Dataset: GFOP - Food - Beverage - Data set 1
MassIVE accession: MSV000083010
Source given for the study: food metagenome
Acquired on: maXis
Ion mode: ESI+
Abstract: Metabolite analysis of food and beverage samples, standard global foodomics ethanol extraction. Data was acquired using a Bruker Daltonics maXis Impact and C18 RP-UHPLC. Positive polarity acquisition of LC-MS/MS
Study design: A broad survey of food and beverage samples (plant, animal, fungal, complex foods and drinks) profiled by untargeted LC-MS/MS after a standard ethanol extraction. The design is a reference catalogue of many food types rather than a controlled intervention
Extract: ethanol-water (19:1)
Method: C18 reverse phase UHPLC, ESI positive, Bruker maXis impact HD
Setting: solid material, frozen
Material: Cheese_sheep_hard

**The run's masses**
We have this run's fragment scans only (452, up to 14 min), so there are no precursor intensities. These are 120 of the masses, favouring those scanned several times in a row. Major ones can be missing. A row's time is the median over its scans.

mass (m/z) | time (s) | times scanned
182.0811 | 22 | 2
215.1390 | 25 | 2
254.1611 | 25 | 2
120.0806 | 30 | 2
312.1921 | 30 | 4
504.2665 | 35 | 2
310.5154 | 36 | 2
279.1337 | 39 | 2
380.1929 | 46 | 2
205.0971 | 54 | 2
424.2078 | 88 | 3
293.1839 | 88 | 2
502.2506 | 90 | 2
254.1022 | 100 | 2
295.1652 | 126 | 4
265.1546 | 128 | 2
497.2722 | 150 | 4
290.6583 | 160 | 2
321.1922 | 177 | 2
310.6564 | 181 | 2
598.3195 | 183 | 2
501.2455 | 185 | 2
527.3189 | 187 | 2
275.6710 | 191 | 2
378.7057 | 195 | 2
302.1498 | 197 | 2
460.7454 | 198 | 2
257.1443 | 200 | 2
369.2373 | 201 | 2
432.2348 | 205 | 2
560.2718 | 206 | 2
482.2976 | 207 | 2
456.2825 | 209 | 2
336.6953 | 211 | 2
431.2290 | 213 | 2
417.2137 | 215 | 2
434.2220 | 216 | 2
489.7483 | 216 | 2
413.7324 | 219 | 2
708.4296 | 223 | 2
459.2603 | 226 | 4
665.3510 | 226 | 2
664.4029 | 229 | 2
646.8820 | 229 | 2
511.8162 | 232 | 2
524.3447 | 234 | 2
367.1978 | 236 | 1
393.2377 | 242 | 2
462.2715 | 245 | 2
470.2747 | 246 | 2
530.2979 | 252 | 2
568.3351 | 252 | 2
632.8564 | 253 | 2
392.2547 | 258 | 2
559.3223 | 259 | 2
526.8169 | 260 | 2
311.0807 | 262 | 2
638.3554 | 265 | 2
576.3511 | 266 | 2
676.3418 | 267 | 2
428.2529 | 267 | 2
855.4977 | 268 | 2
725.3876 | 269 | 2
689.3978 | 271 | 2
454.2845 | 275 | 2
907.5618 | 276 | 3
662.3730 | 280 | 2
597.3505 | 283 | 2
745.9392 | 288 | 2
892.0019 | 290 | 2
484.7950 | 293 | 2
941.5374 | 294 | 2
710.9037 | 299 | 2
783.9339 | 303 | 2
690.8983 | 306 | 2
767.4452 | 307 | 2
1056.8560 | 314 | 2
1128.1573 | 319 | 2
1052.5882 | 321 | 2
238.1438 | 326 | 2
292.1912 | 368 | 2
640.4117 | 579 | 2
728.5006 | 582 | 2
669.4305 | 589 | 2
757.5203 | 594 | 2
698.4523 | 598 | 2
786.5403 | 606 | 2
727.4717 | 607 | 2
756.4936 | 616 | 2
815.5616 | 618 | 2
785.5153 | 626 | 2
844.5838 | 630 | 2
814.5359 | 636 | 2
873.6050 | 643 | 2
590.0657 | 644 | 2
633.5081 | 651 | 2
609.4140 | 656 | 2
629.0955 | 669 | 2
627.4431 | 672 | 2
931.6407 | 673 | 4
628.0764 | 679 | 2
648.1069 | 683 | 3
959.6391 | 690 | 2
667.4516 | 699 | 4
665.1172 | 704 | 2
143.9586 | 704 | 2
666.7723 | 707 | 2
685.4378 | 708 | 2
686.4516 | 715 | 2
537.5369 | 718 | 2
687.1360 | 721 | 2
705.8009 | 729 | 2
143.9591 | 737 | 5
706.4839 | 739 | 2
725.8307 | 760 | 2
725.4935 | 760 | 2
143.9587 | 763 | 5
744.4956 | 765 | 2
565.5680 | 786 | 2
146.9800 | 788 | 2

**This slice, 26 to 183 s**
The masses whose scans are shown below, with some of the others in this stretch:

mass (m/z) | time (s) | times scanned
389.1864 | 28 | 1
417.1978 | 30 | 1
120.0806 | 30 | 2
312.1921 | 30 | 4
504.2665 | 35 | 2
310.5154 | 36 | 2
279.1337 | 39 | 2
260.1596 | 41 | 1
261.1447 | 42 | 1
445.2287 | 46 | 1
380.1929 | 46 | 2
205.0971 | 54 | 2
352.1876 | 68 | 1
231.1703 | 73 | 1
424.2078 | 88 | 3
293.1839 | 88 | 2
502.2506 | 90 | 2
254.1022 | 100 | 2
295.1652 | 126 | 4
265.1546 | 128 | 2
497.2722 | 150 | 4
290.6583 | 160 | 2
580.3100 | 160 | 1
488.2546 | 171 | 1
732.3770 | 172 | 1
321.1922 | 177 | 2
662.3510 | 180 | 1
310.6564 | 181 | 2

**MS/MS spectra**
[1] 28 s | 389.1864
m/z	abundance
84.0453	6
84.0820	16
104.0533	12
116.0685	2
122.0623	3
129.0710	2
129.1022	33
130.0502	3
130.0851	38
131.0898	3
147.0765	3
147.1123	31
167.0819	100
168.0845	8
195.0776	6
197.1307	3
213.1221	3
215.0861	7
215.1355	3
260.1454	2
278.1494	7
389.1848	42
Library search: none. No confident formula. By mass alone: 147.1123 C6H15N2O2+, 84.0453 C4H6NO+.

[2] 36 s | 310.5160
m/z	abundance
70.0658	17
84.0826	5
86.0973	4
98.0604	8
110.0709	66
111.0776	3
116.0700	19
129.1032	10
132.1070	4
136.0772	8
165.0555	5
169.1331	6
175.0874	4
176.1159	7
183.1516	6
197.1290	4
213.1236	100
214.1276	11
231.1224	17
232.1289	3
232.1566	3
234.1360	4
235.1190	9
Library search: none. No confident formula. By mass alone: 110.0709 C5H8N3+, 98.0604 C5H8NO+, 70.0658 C4H8N+. Commonly read as 110.0709 (histidine immonium), 70.0658 (proline immonium), though other structures fit.

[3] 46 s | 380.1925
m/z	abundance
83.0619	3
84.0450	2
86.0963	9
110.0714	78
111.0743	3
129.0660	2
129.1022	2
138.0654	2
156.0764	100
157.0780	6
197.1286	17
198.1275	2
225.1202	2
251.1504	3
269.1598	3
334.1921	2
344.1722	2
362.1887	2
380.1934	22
Ion formula probably C17H26N5O5+.
Annotated peaks: 86.0963 C5H12N+; 110.0714 C5H8N3+; 156.0764 C6H10N3O2+; 197.1286 C10H17N2O2+; 380.1934 C17H26N5O5+ (precursor)

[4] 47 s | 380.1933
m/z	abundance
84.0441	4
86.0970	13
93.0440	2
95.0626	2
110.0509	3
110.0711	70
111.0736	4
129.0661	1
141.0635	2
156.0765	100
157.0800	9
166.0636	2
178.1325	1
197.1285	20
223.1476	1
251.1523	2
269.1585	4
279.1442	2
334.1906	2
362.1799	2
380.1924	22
Ion formula probably C17H26N5O5+.
Annotated peaks: 86.0970 C5H12N+; 110.0711 C5H8N3+; 156.0765 C6H10N3O2+; 197.1285 C10H17N2O2+; 380.1924 C17H26N5O5+ (precursor)

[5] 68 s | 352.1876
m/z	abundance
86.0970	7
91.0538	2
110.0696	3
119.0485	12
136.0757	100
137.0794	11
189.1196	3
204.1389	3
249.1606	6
Tentatively Tyr-Leu-Gly, CC(C)CC(NC(=O)C(N)Cc1ccc(O)cc1)C(=O)NCC(=O)O or a related isomer (C17H25N3O5, [M+H]+).
Annotated peaks: 86.0970 C5H12N+; 119.0485 C8H7O+; 136.0757 C8H10NO+; 249.1606 C14H21N2O2+
Chance of each structure for C17H25N3O5 [M+H]+: Tyr-Leu-Gly, CC(C)CC(NC(=O)C(N)Cc1ccc(O)cc1)C(=O)NCC(=O)O (18%); Tyr-Ile-Gly, CCC(C)C(NC(=O)C(N)Cc1ccc(O)cc1)C(=O)NCC(=O)O (5%); none of these (77%)

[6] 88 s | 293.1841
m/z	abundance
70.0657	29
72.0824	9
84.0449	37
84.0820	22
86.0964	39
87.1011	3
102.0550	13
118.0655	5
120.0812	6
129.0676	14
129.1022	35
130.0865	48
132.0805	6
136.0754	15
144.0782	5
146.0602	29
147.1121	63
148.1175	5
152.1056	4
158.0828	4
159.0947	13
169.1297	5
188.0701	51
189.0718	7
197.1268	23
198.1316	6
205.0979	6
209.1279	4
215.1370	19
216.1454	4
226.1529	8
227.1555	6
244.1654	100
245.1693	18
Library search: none. No confident formula. Mass differences fit C6H6 to 215.1370. By mass alone: 147.1121 C6H15N2O2+, 132.0805 C9H10N+, 130.0865 C6H12NO2+, 102.0550 C4H8NO2+, 86.0964 C5H12N+, 84.0449 C4H6NO+, 70.0657 C4H8N+. Commonly read as 86.0964 (leucine or isoleucine immonium), 84.0449 (glutamate or glutamine fragment), 70.0657 (proline immonium), though other structures fit.

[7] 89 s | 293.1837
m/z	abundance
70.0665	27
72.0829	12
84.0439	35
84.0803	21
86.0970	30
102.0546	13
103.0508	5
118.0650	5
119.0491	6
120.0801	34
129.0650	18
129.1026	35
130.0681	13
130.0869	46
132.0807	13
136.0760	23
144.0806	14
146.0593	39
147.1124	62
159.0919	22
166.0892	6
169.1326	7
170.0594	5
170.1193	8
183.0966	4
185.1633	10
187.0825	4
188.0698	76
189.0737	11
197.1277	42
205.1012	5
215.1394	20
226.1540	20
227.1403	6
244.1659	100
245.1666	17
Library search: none. No confident formula. By mass alone: 147.1124 C6H15N2O2+, 130.0869 C6H12NO2+, 129.1026 C6H13N2O+, 129.0650 C5H9N2O2+, 120.0801 C8H10N+, 102.0546 C4H8NO2+, 86.0970 C5H12N+, 84.0803 C5H10N+, 84.0439 C4H6NO+. Commonly read as 120.0801 (phenylalanine immonium), 86.0970 (leucine or isoleucine immonium), 84.0803 (lysine or pipecolate immonium), though other structures fit.

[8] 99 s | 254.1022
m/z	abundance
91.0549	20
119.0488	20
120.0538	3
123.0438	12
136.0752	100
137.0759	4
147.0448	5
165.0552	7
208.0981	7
Tentatively N-Lactoyl-tyrosine (N-Lac-Tyr), CC(O)C(=O)NC(Cc1ccc(O)cc1)C(=O)O (C12H15NO5, [M+H]+). Likely class: Carboxylic acids and derivatives.
Annotated peaks: 91.0549 C7H7+; 119.0488 C8H7O+; 123.0438 C7H7O2+; 136.0752 C8H10NO+; 147.0448 C9H7O2+; 165.0552 C9H9O3+ loss of C3H7NO2
Chance of each structure for C12H15NO5 [M+H]+: N-Lactoyl-tyrosine (N-Lac-Tyr), CC(O)C(=O)NC(Cc1ccc(O)cc1)C(=O)O (67%); none of these (33%)

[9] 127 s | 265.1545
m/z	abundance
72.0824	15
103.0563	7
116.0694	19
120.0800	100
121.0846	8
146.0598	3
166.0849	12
Ion C14H21N2O3+, likely [M+H]+ of C14H20N2O3; structure open. A better scan would help confirm this.
Annotated peaks: 120.0800 C8H10N+

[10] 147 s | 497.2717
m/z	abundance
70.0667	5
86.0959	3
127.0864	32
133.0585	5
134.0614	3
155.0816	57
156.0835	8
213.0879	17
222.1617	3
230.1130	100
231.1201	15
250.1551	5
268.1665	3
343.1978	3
Tentatively CCC(C)C(NC(=O)C1CCCN1C(=O)CN)C(=O)N1CCCC1C(=O)NC(CC(N)=O)C(=O)O or a related isomer (C22H36N6O7, [M+H]+). Likely class: Polypeptides.
Annotated peaks: 127.0864 C6H11N2O+; 155.0816 C7H11N2O2+; 230.1130 C9H16N3O4+; 231.1201 C7H15N6O3+; 250.1551 C13H20N3O2+

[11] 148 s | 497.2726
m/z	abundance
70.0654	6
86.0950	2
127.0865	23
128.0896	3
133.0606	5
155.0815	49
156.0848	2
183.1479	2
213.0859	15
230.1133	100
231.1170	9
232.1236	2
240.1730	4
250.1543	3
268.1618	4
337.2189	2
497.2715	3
Tentatively CCC(C)C(NC(=O)C1CCCN1C(=O)CN)C(=O)N1CCCC1C(=O)NC(CC(N)=O)C(=O)O or a related isomer (C22H36N6O7, [M+H]+).
Annotated peaks: 70.0654 C4H8N+; 127.0865 C6H11N2O+; 133.0606 C4H9N2O3+; 155.0815 C7H11N2O2+; 213.0859 C9H13N2O4+; 230.1133 C9H16N3O4+; 240.1730 C17H22N+; 497.2715 C22H37N6O7+ (precursor)

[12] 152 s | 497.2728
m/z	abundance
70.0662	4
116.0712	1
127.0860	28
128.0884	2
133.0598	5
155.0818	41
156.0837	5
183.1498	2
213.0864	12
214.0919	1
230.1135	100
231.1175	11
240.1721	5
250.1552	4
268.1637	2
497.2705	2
Tentatively CCC(C)C(NC(=O)C1CCCN1C(=O)CN)C(=O)N1CCCC1C(=O)NC(CC(N)=O)C(=O)O or a related isomer (C22H36N6O7, [M+H]+).
Annotated peaks: 127.0860 C6H11N2O+; 133.0598 C4H9N2O3+; 155.0818 C7H11N2O2+; 213.0864 C9H13N2O4+; 230.1135 C9H16N3O4+; 497.2705 C22H37N6O7+ (precursor)

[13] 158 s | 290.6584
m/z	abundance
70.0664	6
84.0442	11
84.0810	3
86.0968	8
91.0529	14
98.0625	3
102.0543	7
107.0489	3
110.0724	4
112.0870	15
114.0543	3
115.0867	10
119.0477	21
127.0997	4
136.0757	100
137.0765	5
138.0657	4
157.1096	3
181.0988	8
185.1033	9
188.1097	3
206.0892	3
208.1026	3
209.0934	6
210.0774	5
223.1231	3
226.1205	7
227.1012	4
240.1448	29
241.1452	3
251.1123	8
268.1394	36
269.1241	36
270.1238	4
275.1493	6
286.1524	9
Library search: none. No confident formula. By mass alone: 86.0968 C5H12N+, 84.0442 C4H6NO+.

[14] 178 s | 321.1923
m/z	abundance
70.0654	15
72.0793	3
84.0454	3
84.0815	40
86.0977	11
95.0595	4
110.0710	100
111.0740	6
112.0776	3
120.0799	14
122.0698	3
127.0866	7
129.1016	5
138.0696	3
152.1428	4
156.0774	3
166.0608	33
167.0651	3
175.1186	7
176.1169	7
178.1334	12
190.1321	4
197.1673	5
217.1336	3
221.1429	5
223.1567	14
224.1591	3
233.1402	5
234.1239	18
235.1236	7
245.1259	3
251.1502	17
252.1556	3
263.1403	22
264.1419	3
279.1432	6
Ion formula probably C16H25N4O3+. A better scan would help confirm this.
Annotated peaks: 70.0654 C4H8N+; 84.0815 C5H10N+; 110.0710 C5H8N3+; 120.0799 C8H10N+; 127.0866 C6H11N2O+; 129.1016 C6H13N2O+; 152.1428 C10H18N+; 166.0608 C7H8N3O2+; 175.1186 C6H15N4O2+; 176.1169 C10H14N3+; 178.1334 C10H16N3+; 223.1567 C13H21NO2+•; 233.1402 C12H17N4O+ loss of C4H8O2; 234.1239 C12H16N3O2+ loss of C4H9NO; 251.1502 C12H19N4O2+ loss of C4H6O; 263.1403 C14H19N2O3+ loss of C2H6N2; 279.1432 C13H19N4O3+ loss of C3H6
Chance of each structure for C16H24N4O3 [M+H]+: CN=C(N)NCCCCNC(=O)C=Cc1ccc(O)c(OC)c1 (in silico) (13%); none of these (87%)

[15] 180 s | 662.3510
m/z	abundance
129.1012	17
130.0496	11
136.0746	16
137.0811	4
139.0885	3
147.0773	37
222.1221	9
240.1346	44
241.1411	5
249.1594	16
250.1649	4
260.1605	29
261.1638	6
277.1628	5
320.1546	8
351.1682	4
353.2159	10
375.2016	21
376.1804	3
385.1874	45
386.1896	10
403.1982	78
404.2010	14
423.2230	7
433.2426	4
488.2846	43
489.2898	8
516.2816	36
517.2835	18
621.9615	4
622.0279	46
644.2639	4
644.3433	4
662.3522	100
Ion formula probably C31H48N7O9+.
Annotated peaks: 129.1012 C6H13N2O+; 130.0496 C5H8NO3+; 147.0773 C5H11N2O3+; 240.1346 C11H18N3O3+; 241.1411 C9H17N6O2+; 249.1594 C14H21N2O2+; 320.1546 C11H22N5O6+; 423.2230 C20H31N4O6+; 516.2816 C26H38N5O6+; 644.3433 C31H46N7O8+ loss of H2O; 662.3522 C31H48N7O9+ (precursor)

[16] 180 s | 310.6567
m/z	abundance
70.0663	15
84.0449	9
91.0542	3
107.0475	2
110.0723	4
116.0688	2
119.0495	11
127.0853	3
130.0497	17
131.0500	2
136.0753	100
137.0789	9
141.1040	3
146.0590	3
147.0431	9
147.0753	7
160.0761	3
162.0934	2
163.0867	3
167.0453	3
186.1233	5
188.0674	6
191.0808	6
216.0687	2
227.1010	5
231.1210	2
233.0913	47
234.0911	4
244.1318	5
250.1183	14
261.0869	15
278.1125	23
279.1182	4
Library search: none. No confident formula. By mass alone: 84.0449 C4H6NO+.

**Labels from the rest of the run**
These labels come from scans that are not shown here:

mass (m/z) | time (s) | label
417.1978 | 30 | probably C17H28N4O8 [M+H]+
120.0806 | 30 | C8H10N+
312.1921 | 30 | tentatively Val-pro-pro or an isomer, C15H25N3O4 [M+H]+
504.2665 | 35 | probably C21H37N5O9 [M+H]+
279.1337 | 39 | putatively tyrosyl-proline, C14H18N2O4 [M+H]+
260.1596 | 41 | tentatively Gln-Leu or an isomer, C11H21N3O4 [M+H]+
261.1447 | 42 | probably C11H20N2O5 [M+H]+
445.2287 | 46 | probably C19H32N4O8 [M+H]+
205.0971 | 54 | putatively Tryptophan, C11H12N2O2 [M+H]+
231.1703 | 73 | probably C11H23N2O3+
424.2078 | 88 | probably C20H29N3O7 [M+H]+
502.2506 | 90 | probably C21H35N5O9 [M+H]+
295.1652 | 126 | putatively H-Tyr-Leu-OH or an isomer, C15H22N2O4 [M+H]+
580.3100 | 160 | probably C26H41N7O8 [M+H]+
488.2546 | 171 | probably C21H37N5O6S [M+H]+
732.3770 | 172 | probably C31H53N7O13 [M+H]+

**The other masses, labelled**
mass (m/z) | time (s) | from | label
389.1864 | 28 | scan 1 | no label
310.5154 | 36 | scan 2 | no label
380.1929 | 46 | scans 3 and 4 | tentatively C17H26N5O5+
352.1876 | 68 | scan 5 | tentatively Tyr-Leu-Gly or an isomer, C17H25N3O5 [M+H]+
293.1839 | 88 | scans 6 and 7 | no label
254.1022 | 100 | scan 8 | tentatively N-Lactoyl-tyrosine (N-Lac-Tyr), C12H15NO5 [M+H]+
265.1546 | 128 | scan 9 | probably C14H20N2O3 [M+H]+
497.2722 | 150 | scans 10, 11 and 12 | tentatively CCC(C)C(NC(=O)C1CCCN1C(=O)CN)C(=O)N1CCCC1C(=O)NC(CC(N)=O)C(=O)O or an isomer, C22H36N6O7 [M+H]+
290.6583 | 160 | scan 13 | no label
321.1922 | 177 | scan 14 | tentatively C16H25N4O3+
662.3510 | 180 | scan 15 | tentatively C31H48N7O9+
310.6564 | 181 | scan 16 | no label